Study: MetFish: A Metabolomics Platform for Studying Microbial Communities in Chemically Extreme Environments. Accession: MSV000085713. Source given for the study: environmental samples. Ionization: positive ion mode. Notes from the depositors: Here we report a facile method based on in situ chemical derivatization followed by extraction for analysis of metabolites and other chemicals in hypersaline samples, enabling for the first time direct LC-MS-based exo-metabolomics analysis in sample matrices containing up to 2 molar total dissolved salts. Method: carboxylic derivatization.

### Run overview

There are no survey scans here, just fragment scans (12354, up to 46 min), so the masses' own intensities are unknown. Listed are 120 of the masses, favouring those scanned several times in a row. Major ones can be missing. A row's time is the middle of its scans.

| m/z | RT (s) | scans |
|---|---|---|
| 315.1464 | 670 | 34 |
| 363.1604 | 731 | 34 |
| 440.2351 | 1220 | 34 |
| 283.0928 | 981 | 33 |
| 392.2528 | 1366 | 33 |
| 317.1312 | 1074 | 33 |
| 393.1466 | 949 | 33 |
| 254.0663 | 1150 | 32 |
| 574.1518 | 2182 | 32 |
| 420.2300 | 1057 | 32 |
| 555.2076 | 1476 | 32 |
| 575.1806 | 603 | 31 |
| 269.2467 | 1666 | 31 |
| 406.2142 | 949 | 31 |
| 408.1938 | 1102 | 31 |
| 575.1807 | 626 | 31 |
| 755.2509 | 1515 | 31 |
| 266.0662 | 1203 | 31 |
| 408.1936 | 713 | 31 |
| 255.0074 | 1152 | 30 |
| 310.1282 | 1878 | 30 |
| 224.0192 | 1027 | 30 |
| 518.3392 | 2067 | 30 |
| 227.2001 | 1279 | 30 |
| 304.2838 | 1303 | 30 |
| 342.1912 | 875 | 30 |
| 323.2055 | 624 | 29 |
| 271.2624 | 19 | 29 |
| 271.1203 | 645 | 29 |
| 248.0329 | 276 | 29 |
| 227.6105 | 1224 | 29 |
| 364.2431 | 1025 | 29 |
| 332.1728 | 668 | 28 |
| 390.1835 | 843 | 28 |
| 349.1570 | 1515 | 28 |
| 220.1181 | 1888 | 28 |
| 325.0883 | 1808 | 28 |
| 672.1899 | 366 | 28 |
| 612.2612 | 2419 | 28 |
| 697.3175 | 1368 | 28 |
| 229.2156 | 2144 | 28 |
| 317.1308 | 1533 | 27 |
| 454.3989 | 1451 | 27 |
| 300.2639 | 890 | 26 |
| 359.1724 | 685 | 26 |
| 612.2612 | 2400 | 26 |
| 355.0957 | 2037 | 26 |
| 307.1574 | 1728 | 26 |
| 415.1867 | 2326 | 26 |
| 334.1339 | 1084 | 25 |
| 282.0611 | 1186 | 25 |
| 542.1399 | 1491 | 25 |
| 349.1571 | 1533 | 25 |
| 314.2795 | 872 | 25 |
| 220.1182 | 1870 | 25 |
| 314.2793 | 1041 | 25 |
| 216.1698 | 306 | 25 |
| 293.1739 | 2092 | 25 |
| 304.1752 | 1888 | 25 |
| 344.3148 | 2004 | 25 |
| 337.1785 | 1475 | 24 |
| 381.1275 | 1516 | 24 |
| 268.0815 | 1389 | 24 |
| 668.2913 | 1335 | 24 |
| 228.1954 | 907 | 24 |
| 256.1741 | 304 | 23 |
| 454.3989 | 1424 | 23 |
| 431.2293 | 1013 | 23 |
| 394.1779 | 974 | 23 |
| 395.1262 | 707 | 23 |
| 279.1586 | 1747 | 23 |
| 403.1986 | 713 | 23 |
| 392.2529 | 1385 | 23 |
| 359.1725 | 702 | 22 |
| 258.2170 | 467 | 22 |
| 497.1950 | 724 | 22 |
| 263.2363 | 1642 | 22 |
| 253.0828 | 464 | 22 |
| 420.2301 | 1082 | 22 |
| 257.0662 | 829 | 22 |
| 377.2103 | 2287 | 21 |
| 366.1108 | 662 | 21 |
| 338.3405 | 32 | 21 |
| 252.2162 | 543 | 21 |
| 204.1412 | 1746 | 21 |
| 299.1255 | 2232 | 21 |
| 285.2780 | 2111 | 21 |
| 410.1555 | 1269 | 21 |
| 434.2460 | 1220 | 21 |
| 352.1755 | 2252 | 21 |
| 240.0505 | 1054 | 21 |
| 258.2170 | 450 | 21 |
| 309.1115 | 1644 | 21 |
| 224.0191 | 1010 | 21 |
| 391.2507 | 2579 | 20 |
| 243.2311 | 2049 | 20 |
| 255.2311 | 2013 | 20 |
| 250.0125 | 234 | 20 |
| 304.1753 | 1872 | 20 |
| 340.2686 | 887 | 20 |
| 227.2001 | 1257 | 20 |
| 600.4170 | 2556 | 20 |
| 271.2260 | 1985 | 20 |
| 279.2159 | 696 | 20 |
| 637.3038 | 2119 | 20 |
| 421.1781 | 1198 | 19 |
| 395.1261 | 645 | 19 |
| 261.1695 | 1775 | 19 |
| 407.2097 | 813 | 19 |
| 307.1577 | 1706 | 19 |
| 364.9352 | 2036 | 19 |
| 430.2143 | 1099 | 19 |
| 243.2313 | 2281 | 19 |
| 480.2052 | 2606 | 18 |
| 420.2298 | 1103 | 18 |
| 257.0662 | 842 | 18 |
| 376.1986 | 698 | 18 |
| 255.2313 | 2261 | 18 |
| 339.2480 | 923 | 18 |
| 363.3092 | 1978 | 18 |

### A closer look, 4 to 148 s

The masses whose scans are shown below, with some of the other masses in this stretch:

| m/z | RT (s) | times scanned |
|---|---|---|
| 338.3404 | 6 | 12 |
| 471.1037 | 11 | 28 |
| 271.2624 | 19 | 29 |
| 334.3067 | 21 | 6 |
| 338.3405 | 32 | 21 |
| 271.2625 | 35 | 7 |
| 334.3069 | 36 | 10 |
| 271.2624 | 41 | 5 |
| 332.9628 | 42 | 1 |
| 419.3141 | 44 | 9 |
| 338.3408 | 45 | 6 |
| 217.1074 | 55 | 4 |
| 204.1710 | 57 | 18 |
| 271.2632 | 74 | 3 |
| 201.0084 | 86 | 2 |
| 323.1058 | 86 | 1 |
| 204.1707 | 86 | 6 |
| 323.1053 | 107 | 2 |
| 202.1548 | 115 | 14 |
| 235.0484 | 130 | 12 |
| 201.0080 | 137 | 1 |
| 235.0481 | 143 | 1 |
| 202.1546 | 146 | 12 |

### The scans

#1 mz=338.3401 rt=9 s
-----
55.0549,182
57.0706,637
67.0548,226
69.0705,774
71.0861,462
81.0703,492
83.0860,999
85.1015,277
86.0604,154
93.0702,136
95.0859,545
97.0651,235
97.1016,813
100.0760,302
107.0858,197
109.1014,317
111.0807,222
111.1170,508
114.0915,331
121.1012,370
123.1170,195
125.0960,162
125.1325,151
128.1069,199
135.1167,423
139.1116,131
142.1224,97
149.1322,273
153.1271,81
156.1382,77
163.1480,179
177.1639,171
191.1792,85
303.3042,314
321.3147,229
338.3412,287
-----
C22H44NO+; most likely C22H43NO as [M+H]+. No structure assigned. Likely class: Fatty Acyls.
Peak formulas, by exact mass: 55.0549 C4H7+; 57.0706 C4H9+; 67.0548 C5H7+; 69.0705 C5H9+; 71.0861 C5H11+; 81.0703 C6H9+; 83.0860 C6H11+; 85.1015 C6H13+; 86.0604 C4H8NO+; 93.0702 C7H9+; 95.0859 C7H11+; 97.0651 C6H9O+; 97.1016 C7H13+; 100.0760 C5H10NO+; 107.0858 C8H11+; 109.1014 C8H13+; 111.0807 C7H11O+; 111.1170 C8H15+; 114.0915 C6H12NO+; 121.1012 C9H13+; 123.1170 C9H15+; 125.0960 C8H13O+; 125.1325 C9H17+; 128.1069 C7H14NO+; 135.1167 C10H15+; 139.1116 C9H15O+; 142.1224 C8H16NO+; 149.1322 C11H17+; 153.1271 C10H17O+; 156.1382 C9H18NO+; 163.1480 C12H19+; 177.1639 C13H21+; 338.3412 C22H44NO+ precursor

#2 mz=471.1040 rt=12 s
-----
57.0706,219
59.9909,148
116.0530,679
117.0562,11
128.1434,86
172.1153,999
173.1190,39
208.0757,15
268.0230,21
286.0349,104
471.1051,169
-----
Reads as aluminium adduct ion (AlC17H25O12Na+).

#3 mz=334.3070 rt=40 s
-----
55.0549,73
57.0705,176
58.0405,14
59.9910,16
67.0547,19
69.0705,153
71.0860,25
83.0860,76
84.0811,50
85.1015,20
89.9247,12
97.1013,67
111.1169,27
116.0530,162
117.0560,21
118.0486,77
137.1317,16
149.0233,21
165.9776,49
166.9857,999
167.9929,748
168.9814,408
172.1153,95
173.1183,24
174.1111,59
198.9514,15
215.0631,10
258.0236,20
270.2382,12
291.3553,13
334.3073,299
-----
Composition C20H41NNaO+; not identified further. This ion alone may not settle the call. Much of the strong signal is not assigned to this ion.

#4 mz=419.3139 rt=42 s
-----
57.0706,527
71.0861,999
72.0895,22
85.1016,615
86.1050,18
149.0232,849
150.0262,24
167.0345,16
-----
C26H43O4+; most likely C26H42O4 as [M+H]+. No structure assigned.
Peak formulas, by exact mass: 57.0706 C4H9+; 71.0861 C5H11+; 85.1016 C6H13+; 149.0232 C8H5O3+

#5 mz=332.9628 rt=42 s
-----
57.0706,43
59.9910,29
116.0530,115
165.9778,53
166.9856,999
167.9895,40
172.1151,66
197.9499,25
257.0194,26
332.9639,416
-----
The ion at 166.9856 would be the monomer if this is a proton-bound dimer. Ranked ion formulas (unconfirmed): C10H6FN2O6S2+, score 0.48. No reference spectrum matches.

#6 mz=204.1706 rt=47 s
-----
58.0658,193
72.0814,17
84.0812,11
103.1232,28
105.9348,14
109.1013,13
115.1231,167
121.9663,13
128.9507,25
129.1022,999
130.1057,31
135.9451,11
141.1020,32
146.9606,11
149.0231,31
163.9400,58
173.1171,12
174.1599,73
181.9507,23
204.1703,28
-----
Low-mass fragments fit 174.1599 C8H20N3O+, 129.1022 C6H13N2O+, 115.1231 C6H15N2+, 58.0658 C3H8N+. Ranked ion formulas (unconfirmed): C9H22N3O2+, score 0.23. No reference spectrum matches.

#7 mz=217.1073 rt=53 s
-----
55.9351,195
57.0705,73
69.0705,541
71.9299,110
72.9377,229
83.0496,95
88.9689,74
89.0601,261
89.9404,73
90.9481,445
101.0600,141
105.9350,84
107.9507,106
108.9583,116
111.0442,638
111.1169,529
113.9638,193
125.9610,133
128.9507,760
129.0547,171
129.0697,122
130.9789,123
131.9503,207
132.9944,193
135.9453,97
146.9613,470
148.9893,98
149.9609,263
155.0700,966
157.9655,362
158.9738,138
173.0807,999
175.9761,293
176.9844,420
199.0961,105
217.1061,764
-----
Ion formula probably C10H17O5+. A better scan would help confirm this.

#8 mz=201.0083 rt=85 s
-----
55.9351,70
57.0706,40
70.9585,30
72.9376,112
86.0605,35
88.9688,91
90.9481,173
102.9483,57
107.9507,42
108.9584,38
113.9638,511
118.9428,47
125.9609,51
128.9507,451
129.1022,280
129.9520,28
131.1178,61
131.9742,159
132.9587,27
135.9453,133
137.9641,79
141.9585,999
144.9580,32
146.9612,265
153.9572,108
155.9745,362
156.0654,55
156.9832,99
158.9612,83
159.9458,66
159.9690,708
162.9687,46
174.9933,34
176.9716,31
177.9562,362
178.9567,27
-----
Likely inorganic or metal-containing ion.

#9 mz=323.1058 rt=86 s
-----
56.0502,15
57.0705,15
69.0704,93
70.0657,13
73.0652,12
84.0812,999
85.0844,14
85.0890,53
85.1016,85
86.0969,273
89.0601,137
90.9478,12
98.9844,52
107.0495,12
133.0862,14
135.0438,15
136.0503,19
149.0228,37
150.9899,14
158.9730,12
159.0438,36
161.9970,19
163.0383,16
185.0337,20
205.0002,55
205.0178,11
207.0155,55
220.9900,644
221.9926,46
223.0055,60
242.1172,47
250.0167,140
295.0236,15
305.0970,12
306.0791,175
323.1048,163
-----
Ion formula probably C15H19N2O4S+.
Peak formulas, by exact mass: 69.0704 C5H9+; 84.0812 C5H10N+; 85.1016 C6H13+; 86.0969 C5H12N+; 223.0055 C10H7O4S+; 242.1172 C15H16NO2+ loss of H3NO2S; 250.0167 C11H8NO4S+ loss of C4H11N; 306.0791 C15H16NO4S+ loss of NH3; 323.1048 C15H19N2O4S+ precursor

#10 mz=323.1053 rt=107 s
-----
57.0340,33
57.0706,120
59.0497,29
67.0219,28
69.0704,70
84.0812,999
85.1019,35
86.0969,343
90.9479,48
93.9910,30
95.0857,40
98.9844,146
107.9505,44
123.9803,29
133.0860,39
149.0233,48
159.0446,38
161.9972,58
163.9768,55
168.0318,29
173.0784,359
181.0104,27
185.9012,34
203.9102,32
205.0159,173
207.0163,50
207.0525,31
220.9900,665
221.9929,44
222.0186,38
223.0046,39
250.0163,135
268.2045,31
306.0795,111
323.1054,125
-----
Ion formula probably C15H19N2O4S+. A better scan would help confirm this.
Peak formulas, by exact mass: 57.0706 C4H9+; 69.0704 C5H9+; 84.0812 C5H10N+; 86.0969 C5H12N+; 149.0233 C8H5O3+; 306.0795 C15H16NO4S+ loss of NH3; 323.1054 C15H19N2O4S+ precursor

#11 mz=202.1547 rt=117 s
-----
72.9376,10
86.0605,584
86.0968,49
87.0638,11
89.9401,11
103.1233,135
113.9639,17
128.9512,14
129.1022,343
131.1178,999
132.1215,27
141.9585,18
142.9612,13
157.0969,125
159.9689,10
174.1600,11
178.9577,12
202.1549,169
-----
C9H20N3O2+; most likely C9H19N3O2 as [M+H]+. No structure assigned.
Candidates for C9H19N3O2 [M+H]+, with the chance of each: N-[3-(dimethylamino)propyl]-N-(ethylcarbamoyl)formamide, CCNC(=O)N(C=O)CCCN(C)C 0.25; not listed 0.75
Peak formulas, by exact mass: 86.0605 C4H8NO+; 86.0968 C5H12N+; 103.1233 C5H15N2+ loss of C4H5NO2; 129.1022 C6H13N2O+ loss of C3H7NO; 131.1178 C6H15N2O+ loss of C3H5NO; 157.0969 C7H13N2O2+ loss of C2H7N; 202.1549 C9H20N3O2+ precursor

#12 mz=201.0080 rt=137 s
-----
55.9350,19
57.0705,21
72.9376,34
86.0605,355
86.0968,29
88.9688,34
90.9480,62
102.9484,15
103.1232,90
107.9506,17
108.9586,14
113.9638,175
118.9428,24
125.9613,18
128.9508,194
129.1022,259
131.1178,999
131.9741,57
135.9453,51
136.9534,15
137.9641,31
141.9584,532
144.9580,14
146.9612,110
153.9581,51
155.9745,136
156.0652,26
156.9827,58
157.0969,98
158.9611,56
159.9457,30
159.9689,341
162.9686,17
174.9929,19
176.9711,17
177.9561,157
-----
Likely inorganic or metal-containing ion.

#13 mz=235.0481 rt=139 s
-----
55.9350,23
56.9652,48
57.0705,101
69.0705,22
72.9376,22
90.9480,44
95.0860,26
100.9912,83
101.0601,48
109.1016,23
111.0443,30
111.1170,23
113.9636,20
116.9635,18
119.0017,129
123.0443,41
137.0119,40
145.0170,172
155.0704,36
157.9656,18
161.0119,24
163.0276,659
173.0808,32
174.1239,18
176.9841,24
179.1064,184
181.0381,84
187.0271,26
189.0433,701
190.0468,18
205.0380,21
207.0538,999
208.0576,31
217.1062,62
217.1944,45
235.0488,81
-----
Likely metal adduct ion.

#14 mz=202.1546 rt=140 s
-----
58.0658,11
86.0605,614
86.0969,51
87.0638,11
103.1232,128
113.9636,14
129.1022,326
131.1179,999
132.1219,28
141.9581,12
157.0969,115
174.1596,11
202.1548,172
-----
C9H20N3O2+; most likely C9H19N3O2 as [M+H]+. No structure assigned.
Candidates for C9H19N3O2 [M+H]+, with the chance of each: N-[3-(dimethylamino)propyl]-N-(ethylcarbamoyl)formamide, CCNC(=O)N(C=O)CCCN(C)C 0.25; not listed 0.75
Peak formulas, by exact mass: 86.0605 C4H8NO+; 86.0969 C5H12N+; 103.1232 C5H15N2+ loss of C4H5NO2; 129.1022 C6H13N2O+ loss of C3H7NO; 131.1179 C6H15N2O+ loss of C3H5NO; 157.0969 C7H13N2O2+ loss of C2H7N; 202.1548 C9H20N3O2+ precursor

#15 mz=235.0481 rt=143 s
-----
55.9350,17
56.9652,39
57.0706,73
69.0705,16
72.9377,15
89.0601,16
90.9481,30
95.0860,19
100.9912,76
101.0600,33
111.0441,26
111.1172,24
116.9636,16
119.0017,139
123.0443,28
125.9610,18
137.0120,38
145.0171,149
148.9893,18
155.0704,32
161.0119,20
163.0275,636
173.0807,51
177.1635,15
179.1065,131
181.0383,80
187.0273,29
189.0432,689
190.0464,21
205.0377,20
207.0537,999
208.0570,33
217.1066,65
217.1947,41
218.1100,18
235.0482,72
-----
Likely metal adduct ion.

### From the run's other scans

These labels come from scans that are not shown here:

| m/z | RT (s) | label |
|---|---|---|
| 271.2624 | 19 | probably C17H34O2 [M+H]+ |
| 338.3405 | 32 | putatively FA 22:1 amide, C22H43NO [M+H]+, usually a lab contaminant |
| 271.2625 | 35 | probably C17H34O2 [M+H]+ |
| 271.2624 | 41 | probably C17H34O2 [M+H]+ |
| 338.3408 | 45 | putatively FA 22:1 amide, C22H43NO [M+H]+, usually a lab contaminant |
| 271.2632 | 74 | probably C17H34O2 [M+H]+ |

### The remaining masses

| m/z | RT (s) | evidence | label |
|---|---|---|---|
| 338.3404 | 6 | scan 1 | probably C22H43NO [M+H]+ |
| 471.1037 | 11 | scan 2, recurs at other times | probably an aluminium adduct ion (perhaps background, or a peak's tail) |
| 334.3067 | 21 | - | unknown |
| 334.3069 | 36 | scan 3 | probably C20H41NNaO+ (the spectrum may be mixed) |
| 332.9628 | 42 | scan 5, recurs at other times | unknown (perhaps background, or a peak's tail) |
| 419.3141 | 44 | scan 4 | probably C26H42O4 [M+H]+ |
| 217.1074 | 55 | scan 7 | tentatively C10H17O5+ |
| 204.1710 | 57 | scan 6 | unknown |
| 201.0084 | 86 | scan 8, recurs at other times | probably an inorganic or metal-containing ion (perhaps background, or a peak's tail) |
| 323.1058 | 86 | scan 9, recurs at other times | tentatively C15H19N2O4S+ (perhaps background, or a peak's tail) |
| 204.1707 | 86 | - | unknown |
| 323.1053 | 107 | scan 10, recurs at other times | tentatively C15H19N2O4S+ (perhaps background, or a peak's tail) |
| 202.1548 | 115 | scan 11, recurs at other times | probably C9H19N3O2 [M+H]+ (perhaps background, or a peak's tail) |
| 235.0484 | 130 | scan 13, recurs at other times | probably a metal adduct ion (perhaps background, or a peak's tail) |
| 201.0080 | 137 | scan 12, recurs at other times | probably an inorganic or metal-containing ion (perhaps background, or a peak's tail) |
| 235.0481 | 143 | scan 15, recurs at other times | probably a metal adduct ion (perhaps background, or a peak's tail) |
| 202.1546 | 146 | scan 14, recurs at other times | probably C9H19N3O2 [M+H]+ (perhaps background, or a peak's tail) |